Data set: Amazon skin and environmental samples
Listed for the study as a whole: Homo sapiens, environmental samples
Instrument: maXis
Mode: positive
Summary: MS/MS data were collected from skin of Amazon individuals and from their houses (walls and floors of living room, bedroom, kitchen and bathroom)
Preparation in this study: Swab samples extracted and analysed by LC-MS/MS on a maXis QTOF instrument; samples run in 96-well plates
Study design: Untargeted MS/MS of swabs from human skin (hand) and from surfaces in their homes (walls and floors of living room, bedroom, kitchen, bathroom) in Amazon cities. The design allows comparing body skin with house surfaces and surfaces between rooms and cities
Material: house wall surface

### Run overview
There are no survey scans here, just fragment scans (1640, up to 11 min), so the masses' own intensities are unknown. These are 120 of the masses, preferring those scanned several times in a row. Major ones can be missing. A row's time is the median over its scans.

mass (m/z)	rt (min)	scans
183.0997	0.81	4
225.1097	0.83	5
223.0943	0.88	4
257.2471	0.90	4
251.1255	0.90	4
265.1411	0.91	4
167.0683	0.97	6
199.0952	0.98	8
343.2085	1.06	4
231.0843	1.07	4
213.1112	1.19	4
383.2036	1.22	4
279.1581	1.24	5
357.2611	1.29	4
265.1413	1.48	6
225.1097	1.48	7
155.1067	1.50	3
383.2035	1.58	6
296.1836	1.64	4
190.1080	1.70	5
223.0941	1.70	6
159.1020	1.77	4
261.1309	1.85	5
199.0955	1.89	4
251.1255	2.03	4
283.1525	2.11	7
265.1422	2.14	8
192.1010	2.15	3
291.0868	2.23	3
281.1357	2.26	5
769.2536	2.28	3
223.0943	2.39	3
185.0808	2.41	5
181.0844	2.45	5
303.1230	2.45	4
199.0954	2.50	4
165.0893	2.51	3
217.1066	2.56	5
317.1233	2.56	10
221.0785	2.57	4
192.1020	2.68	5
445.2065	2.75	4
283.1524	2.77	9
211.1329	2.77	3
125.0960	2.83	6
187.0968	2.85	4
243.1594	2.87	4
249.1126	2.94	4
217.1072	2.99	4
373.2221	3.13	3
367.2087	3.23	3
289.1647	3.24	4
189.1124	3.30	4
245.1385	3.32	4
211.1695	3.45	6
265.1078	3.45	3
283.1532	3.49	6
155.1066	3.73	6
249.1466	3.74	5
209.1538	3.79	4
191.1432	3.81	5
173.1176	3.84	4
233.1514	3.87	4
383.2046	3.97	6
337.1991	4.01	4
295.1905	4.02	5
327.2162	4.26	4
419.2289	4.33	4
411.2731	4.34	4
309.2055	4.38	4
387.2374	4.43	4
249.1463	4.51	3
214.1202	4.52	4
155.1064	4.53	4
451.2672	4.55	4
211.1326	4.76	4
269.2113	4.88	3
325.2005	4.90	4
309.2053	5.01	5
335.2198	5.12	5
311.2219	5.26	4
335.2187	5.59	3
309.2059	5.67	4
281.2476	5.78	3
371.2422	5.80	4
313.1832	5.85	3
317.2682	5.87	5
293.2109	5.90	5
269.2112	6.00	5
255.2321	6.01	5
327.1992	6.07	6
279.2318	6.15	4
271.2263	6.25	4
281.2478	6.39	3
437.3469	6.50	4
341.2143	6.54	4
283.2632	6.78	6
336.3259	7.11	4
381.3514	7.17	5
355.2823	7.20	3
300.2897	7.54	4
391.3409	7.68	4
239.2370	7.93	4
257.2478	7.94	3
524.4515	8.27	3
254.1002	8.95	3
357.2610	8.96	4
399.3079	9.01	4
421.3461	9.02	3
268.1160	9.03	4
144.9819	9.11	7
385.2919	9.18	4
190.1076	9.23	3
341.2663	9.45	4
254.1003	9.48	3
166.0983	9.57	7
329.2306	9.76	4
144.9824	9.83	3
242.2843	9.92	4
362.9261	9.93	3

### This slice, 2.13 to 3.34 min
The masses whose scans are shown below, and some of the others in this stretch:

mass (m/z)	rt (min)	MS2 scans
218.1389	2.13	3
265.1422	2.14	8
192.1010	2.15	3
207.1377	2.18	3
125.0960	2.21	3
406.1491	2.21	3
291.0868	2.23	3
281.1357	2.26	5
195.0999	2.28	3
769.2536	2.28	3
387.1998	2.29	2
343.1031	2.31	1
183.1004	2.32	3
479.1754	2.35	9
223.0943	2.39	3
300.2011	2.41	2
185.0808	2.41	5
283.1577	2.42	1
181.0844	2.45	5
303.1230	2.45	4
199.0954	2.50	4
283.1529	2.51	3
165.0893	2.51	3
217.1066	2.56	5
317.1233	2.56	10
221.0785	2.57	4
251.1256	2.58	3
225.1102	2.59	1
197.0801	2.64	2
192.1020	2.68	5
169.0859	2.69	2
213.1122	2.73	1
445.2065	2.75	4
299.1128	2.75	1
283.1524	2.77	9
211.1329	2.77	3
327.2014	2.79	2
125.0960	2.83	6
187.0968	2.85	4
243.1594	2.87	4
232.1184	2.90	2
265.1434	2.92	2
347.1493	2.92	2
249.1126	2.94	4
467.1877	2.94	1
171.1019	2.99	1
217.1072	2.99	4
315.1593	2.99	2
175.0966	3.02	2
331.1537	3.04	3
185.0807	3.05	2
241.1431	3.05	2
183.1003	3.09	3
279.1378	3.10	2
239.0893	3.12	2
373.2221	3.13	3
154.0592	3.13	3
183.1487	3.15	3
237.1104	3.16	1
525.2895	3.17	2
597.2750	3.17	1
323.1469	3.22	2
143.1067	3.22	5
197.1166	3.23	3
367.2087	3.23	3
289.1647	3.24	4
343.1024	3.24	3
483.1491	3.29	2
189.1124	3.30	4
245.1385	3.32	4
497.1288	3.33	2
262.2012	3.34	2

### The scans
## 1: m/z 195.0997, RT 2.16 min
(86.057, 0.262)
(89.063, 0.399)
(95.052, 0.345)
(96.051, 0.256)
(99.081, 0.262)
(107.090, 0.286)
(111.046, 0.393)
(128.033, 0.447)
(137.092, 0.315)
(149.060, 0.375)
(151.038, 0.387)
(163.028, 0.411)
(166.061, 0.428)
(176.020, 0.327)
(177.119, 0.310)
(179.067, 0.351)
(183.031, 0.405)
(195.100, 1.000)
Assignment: Tentative composition C9H16NaO3+. This scan alone may not settle the call. Some main peaks are unassigned, so the spectrum may be mixed.

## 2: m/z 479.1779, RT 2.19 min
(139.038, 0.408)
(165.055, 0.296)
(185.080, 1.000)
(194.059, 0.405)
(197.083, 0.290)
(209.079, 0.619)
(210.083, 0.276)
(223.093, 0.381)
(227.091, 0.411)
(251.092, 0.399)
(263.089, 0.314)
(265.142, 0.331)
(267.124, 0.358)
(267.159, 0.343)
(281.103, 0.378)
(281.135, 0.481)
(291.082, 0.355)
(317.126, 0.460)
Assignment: [M+H]+ of C20H30O13; a weak lead is Kelampayoside A, COc1cc(OC2OC(COC3OCC(O)(CO)C3O)C(O)C(O)C2O)cc(OC)c1OC or something close to it.

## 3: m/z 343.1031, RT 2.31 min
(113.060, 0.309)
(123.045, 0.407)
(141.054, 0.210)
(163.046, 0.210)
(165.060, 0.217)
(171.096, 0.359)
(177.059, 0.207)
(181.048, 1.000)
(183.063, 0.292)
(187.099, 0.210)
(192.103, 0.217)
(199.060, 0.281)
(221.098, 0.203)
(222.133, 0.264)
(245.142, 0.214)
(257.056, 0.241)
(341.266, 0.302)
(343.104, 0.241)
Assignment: Tentative composition C15H19O9+. This spectrum alone may not be enough to confirm it. Some main peaks are unassigned, so the spectrum may be mixed.

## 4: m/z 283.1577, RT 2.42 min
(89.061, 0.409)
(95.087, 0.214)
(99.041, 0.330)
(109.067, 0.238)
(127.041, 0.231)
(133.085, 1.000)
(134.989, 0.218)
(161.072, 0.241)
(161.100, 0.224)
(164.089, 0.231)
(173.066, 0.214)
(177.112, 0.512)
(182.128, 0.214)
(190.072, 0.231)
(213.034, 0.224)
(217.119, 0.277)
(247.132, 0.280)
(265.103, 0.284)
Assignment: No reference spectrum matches. No confident formula. Fragments with one fitting formula: 89.061 C4H9O2+.

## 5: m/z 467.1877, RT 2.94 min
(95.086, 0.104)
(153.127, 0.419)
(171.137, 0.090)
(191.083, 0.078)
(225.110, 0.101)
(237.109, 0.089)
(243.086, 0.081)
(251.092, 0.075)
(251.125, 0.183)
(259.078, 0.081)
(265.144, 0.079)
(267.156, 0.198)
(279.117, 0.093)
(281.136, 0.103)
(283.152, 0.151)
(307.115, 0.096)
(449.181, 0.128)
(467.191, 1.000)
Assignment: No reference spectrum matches. Tentative formulas, best first: C25H25F2N4O3+ 0.27; C22H26F3N4O4+ 0.18. Fragments with one fitting formula: 95.086 C7H11+.

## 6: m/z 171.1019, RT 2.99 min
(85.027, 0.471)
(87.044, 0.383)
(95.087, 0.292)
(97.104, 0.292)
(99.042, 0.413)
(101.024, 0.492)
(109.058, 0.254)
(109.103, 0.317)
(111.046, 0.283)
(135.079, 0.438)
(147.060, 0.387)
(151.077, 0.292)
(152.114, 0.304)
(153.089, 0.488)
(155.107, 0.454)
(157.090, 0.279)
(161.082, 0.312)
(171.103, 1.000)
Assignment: Ion formula C9H15O3+; adduct and structure open. This scan alone may not settle the call. Some main peaks are unassigned, so the spectrum may be mixed.

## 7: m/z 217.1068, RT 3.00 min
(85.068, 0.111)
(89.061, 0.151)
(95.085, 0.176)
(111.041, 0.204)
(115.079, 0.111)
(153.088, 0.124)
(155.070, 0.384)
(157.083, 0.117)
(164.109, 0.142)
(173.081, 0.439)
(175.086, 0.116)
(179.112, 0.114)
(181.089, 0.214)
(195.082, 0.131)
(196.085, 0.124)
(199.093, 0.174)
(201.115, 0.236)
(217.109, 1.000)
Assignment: Tentative composition C10H17O5+.

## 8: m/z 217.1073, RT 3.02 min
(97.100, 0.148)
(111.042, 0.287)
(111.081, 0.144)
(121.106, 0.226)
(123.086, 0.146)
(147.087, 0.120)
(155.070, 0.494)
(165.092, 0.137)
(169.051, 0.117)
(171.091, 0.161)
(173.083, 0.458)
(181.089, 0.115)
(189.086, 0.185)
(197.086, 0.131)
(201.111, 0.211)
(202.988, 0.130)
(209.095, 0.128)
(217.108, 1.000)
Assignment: Tentative composition C10H17O5+. This scan alone may not settle the call.

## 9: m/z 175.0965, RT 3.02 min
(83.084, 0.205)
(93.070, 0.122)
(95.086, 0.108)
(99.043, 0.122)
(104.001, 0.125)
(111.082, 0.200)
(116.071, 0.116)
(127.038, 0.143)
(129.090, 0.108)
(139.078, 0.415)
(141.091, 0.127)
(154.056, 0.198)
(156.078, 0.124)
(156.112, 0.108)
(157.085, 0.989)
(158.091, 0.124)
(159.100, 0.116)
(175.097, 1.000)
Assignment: Likely formula C8H14O4 ([M+H]+, ion C8H15O4+).

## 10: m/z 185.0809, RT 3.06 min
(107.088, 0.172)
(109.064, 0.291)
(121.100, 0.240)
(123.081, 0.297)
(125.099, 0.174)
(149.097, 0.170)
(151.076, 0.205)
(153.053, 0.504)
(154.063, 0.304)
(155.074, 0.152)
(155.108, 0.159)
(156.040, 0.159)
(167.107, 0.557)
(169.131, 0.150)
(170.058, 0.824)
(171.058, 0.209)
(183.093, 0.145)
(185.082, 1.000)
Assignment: Ion formula C9H13O4+; adduct and structure open. This scan alone may not settle the call.

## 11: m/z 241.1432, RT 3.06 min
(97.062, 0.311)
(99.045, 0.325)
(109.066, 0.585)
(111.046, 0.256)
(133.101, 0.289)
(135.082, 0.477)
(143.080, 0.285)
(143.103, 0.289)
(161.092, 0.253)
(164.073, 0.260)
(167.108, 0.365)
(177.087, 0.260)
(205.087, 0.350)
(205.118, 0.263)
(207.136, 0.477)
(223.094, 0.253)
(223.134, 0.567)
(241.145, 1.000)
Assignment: Tentative composition C13H21O4+. Some main peaks are unassigned, so the spectrum may be mixed.

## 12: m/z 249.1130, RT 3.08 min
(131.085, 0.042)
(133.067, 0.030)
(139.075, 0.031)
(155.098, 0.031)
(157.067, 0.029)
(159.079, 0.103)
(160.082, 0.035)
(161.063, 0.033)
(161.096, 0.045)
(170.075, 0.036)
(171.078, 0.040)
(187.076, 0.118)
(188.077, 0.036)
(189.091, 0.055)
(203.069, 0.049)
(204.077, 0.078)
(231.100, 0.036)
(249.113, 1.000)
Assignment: Ion formula C14H17O4+; adduct and structure open. This scan alone may not settle the call.

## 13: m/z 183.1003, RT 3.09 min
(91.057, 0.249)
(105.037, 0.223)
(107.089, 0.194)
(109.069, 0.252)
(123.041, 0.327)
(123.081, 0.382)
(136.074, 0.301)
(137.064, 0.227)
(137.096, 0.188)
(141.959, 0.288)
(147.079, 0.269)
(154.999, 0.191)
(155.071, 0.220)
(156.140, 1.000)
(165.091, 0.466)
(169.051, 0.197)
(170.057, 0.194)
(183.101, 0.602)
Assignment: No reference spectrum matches. No confident formula. Precursor loses 2 H2O to 147.079. Fragments with one fitting formula: 123.081 C8H11O+.

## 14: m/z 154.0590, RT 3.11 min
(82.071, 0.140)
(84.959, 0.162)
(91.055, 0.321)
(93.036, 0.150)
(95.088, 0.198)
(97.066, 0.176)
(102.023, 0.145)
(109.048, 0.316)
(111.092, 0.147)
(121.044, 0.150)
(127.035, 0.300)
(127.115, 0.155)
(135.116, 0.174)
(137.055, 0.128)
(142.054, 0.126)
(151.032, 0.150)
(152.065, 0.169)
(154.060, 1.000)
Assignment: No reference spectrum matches. No confident formula.

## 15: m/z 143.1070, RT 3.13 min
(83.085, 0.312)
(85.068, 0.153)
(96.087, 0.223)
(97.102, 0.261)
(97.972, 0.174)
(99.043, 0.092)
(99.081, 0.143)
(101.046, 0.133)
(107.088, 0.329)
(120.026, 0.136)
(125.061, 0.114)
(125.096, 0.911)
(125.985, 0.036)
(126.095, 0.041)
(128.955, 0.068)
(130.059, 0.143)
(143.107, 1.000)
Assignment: Likely formula C8H14O2 ([M+H]+, ion C8H15O2+). This scan alone may not settle the call.
Ranked candidates for C8H14O2 [M+H]+:
- CCCC1CCCC(=O)O1 (16%)
- 3-propyloxan-2-one, CCCC1CCCOC1=O (9%)
- Cyclohexylacetic acid, O=C(O)CC1CCCCC1 (6%)
- gamma-Octanolactone, CCCCC1CCC(=O)O1 (4%)
- other (65%)
Peak formulas, by exact mass:
- 143.107 = C8H15O2+ precursor
- 125.096 = C8H13O+ (H2O lost)
- 99.081 = C6H11O+ (C2H4O lost)
- 99.043 = C5H7O2+ (C3H8 lost)
- 97.102 = C7H13+ (CH2O2 lost)
- 83.085 = C6H11+ (C2H4O2 lost)

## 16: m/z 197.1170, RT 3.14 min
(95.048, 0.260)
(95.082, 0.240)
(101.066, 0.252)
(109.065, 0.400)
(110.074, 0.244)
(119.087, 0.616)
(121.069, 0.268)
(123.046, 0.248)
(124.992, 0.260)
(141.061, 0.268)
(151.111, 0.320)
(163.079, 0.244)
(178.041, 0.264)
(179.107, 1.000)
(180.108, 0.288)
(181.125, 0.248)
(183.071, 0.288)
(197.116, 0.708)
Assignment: Ion formula C11H17O3+; adduct and structure open. Some main peaks are unassigned, so the spectrum may be mixed.

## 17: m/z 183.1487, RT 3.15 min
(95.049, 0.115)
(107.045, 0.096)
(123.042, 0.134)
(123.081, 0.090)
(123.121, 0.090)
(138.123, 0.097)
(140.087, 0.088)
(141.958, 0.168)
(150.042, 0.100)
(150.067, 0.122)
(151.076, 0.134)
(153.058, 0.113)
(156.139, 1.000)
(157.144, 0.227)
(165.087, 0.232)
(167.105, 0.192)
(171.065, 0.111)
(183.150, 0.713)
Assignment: Tentative composition C10H19N2O+. This scan alone may not settle the call.

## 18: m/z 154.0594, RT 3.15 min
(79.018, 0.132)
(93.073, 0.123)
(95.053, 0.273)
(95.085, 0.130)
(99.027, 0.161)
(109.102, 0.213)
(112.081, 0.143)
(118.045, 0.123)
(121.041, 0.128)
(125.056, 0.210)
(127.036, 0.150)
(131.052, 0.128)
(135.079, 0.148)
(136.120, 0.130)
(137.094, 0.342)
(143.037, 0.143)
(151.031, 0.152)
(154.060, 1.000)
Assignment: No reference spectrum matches. No confident formula. Fragments with one fitting formula: 79.018 C5H3O+.

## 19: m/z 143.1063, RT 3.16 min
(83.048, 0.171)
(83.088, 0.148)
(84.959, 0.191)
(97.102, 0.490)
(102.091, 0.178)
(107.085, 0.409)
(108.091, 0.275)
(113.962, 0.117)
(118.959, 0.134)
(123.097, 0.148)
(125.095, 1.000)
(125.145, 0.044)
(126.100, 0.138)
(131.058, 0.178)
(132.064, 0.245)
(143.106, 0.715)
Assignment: Likely formula C8H14O2 ([M+H]+, ion C8H15O2+).

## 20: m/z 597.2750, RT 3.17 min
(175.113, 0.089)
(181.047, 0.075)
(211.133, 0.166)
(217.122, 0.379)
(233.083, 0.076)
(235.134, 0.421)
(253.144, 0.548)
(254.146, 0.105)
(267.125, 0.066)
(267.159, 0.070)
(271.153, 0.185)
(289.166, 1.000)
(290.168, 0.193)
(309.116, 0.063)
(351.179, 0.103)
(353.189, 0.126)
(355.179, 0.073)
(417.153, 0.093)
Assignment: Likely formula C26H44O15 ([M+H]+, ion C26H45O15+).
Peak formulas, by exact mass:
- 309.116 = C12H21O9+
- 289.166 = C14H25O6+
- 271.153 = C14H23O5+
- 267.159 = C15H23O4+
- 253.144 = C14H21O4+
- 235.134 = C14H19O3+
- 217.122 = C14H17O2+
- 211.133 = C12H19O3+

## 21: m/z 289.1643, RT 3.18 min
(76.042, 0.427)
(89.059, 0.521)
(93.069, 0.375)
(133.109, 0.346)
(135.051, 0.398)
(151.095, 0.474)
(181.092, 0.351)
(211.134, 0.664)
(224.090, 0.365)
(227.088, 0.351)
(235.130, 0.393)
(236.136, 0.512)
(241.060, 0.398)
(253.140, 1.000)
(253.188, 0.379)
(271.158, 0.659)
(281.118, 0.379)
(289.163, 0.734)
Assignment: Tentative composition C14H25O6+. This scan alone may not settle the call. Some main peaks are unassigned, so the spectrum may be mixed.

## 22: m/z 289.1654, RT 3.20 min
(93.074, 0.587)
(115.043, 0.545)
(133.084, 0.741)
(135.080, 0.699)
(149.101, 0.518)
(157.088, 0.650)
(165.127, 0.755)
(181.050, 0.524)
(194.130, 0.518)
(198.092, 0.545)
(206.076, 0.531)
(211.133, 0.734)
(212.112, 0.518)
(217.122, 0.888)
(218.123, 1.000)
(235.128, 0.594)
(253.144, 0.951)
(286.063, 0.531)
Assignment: Tentative composition C14H25O6+. This scan alone may not settle the call. Some main peaks are unassigned, so the spectrum may be mixed.

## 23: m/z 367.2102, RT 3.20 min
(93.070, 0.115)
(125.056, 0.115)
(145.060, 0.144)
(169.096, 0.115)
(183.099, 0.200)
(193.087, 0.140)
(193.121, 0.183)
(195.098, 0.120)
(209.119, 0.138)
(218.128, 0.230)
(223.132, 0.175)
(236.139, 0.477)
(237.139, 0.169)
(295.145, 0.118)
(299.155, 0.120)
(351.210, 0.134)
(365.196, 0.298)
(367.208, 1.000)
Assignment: Tentative composition C18H32NaO6+. This spectrum alone may not be enough to confirm it.

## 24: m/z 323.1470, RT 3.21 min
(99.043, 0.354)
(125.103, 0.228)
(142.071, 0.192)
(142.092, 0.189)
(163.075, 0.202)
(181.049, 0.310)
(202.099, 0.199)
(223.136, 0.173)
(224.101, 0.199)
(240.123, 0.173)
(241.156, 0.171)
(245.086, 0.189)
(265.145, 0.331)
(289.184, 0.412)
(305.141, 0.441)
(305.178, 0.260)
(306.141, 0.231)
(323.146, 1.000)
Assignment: Tentative composition C15H24NaO6+. This spectrum alone may not be enough to confirm it.

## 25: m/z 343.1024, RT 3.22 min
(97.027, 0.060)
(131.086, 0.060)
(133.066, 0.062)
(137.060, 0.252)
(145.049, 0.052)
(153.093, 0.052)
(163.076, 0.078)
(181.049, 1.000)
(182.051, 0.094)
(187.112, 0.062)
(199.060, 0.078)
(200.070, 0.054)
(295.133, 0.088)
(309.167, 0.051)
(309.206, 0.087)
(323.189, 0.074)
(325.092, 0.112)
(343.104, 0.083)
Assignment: Tentative composition C15H19O9+.
Peak formulas, by exact mass:
- 343.104 = C15H19O9+ precursor
- 325.092 = C15H17O8+ (H2O lost)
- 199.060 = C9H11O5+
- 187.112 = C13H15O+
- 181.049 = C9H9O4+
- 163.076 = C10H11O2+
- 145.049 = C6H9O4+
- 137.060 = C8H9O2+
- 131.086 = C10H11+

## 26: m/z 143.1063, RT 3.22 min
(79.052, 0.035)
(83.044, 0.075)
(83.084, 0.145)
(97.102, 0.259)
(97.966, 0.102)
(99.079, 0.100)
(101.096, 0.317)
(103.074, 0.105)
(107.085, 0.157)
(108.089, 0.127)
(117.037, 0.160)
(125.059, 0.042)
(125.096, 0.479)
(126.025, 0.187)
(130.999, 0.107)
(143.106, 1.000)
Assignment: Likely formula C8H14O2 ([M+H]+, ion C8H15O2+). Likely class: Lactones.
Ranked candidates for C8H14O2 [M+H]+:
- CCCC1CCCC(=O)O1 (18%)
- 5-tert-butyloxolan-2-one, CC(C)(C)C1CCC(=O)O1 (6%)
- 4,6-dimethyloxepan-2-one, CC1COC(=O)CC(C)C1 (5%)
- gamma-Octanolactone, CCCCC1CCC(=O)O1 (3%)
- other (68%)
Peak formulas, by exact mass:
- 143.106 = C8H15O2+ precursor
- 125.096 = C8H13O+ (H2O lost)
- 107.085 = C8H11+ (2 H2O lost)
- 101.096 = C6H13O+ (C2H2O lost)
- 97.102 = C7H13+ (CH2O2 lost)

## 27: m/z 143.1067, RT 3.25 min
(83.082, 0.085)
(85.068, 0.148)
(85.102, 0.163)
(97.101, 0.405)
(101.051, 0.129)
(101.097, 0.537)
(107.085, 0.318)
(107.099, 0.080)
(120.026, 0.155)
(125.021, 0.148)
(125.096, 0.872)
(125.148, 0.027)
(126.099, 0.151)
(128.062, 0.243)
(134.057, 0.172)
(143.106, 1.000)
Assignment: Likely formula C8H14O2 ([M+H]+, ion C8H15O2+). Likely class: Lactones.
Ranked candidates for C8H14O2 [M+H]+:
- CCCC1CCCC(=O)O1 (17%)
- 5-tert-butyloxolan-2-one, CC(C)(C)C1CCC(=O)O1 (8%)
- 4,6-dimethyloxepan-2-one, CC1COC(=O)CC(C)C1 (6%)
- other (69%)
Peak formulas, by exact mass:
- 143.106 = C8H15O2+ precursor
- 125.096 = C8H13O+ (H2O lost)
- 107.085 = C8H11+ (2 H2O lost)
- 101.097 = C6H13O+ (C2H2O lost)
- 97.101 = C7H13+ (CH2O2 lost)

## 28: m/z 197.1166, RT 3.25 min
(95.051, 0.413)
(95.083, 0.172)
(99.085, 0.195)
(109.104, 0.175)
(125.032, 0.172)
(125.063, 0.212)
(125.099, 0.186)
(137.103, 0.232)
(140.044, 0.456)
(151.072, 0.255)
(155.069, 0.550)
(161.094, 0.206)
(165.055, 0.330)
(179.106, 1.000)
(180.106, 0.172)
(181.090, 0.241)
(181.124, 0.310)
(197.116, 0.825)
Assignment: Tentative composition C11H17O3+. Some main peaks are unassigned, so the spectrum may be mixed.

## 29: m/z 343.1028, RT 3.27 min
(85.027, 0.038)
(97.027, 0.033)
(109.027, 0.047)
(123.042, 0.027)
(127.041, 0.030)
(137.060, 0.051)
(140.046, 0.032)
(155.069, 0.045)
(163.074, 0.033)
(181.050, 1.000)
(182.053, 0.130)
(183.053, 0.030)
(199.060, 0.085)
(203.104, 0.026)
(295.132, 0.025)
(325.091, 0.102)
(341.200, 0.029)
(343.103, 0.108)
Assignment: [M+H-H2O]+ of C15H20O10; a weak lead is COc1cc(C(=O)OCC2OC(O)C(O)C(O)C2O)cc(OC)c1O or something close to it. Likely class: Tannins.
Peak formulas, by exact mass:
- 343.103 = C15H19O9+ precursor
- 325.091 = C15H17O8+ (H2O lost)
- 199.060 = C9H11O5+
- 181.050 = C9H9O4+
- 155.069 = C8H11O3+
- 137.060 = C8H9O2+
- 109.027 = C6H5O2+

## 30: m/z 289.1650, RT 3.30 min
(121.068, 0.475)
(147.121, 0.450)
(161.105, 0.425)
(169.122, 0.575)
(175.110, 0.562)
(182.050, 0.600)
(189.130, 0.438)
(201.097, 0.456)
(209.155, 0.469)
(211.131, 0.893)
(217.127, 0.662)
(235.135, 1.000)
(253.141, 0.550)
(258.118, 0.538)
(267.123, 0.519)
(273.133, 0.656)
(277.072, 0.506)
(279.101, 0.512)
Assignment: Tentative composition C14H25O6+. Some main peaks are unassigned, so the spectrum may be mixed.

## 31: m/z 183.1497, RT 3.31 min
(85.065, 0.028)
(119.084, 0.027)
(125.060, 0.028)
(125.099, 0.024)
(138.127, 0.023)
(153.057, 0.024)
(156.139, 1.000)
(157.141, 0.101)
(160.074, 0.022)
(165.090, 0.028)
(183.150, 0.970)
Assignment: Likely formula C10H18N2O ([M+H]+, ion C10H19N2O+). This scan alone may not settle the call.
Peak formulas, by exact mass:
- 183.150 = C10H19N2O+ precursor
- 156.139 = C9H18NO+ (HCN lost)

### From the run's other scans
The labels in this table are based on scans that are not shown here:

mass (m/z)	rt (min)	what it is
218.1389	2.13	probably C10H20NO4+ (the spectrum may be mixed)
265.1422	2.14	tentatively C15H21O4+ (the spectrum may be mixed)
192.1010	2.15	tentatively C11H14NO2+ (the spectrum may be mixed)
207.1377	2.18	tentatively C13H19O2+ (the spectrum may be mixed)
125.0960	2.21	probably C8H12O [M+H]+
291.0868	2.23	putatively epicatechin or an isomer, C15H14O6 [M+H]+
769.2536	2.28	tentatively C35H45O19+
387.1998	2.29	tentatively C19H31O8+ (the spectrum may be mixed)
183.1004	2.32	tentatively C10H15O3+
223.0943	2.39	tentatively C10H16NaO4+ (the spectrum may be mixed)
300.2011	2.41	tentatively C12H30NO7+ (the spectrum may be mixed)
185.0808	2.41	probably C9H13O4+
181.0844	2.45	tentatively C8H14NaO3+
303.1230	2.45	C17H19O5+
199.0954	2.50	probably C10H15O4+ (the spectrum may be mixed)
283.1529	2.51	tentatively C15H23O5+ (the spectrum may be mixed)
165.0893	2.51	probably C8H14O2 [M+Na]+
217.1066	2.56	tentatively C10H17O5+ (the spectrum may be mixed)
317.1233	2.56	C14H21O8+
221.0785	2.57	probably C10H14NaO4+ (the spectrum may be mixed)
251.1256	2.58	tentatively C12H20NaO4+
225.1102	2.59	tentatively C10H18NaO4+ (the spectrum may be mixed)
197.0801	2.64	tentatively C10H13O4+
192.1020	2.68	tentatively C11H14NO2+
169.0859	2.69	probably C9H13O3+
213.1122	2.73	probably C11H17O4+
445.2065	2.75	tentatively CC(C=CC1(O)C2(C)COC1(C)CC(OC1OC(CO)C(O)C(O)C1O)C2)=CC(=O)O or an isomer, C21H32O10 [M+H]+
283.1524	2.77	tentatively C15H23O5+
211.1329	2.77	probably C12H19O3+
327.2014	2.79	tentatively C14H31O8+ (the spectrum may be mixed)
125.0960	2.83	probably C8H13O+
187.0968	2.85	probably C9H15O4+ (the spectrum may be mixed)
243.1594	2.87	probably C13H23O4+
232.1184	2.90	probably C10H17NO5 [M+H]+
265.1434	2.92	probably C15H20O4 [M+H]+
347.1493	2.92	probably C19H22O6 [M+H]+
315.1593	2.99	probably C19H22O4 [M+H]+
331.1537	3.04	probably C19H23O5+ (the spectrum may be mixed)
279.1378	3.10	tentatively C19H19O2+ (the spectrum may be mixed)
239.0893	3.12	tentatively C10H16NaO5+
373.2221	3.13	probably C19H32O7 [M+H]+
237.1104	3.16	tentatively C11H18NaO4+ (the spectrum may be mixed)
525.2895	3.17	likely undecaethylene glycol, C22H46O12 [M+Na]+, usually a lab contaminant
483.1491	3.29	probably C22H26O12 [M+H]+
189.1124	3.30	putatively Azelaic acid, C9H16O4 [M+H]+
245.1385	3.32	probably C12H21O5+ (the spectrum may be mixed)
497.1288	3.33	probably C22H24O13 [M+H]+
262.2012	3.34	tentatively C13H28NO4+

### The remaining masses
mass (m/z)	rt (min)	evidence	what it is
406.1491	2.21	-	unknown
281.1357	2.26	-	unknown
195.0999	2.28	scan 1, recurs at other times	tentatively C9H16NaO3+ (the spectrum may be mixed) (perhaps background, or a peak's tail)
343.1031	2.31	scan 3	tentatively C15H19O9+ (the spectrum may be mixed)
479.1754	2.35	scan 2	tentatively Kelampayoside A or an isomer, C20H30O13 [M+H]+
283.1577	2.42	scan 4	unknown
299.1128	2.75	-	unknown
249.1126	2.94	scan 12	probably C14H17O4+
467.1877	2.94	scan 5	unknown
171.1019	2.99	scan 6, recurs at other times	probably C9H15O3+ (the spectrum may be mixed) (perhaps background, or a peak's tail)
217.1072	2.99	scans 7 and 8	tentatively C10H17O5+
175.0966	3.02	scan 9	probably C8H14O4 [M+H]+
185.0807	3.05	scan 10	probably C9H13O4+
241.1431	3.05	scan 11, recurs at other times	tentatively C13H21O4+ (the spectrum may be mixed) (perhaps background, or a peak's tail)
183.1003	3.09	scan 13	unknown
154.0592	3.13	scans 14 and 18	unknown
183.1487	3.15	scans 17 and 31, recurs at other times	probably C10H18N2O [M+H]+ (perhaps background, or a peak's tail)
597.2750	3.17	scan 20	probably C26H44O15 [M+H]+
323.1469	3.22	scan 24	tentatively C15H24NaO6+
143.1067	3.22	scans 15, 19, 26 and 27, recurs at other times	probably C8H14O2 [M+H]+ (perhaps background, or a peak's tail)
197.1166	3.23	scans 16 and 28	probably C11H17O3+ (the spectrum may be mixed)
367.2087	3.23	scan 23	tentatively C18H32NaO6+
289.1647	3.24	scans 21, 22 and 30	tentatively C14H25O6+ (the spectrum may be mixed)
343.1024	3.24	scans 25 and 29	tentatively COc1cc(C(=O)OCC2OC(O)C(O)C(O)C2O)cc(OC)c1O or an isomer, C15H20O10 [M+H-H2O]+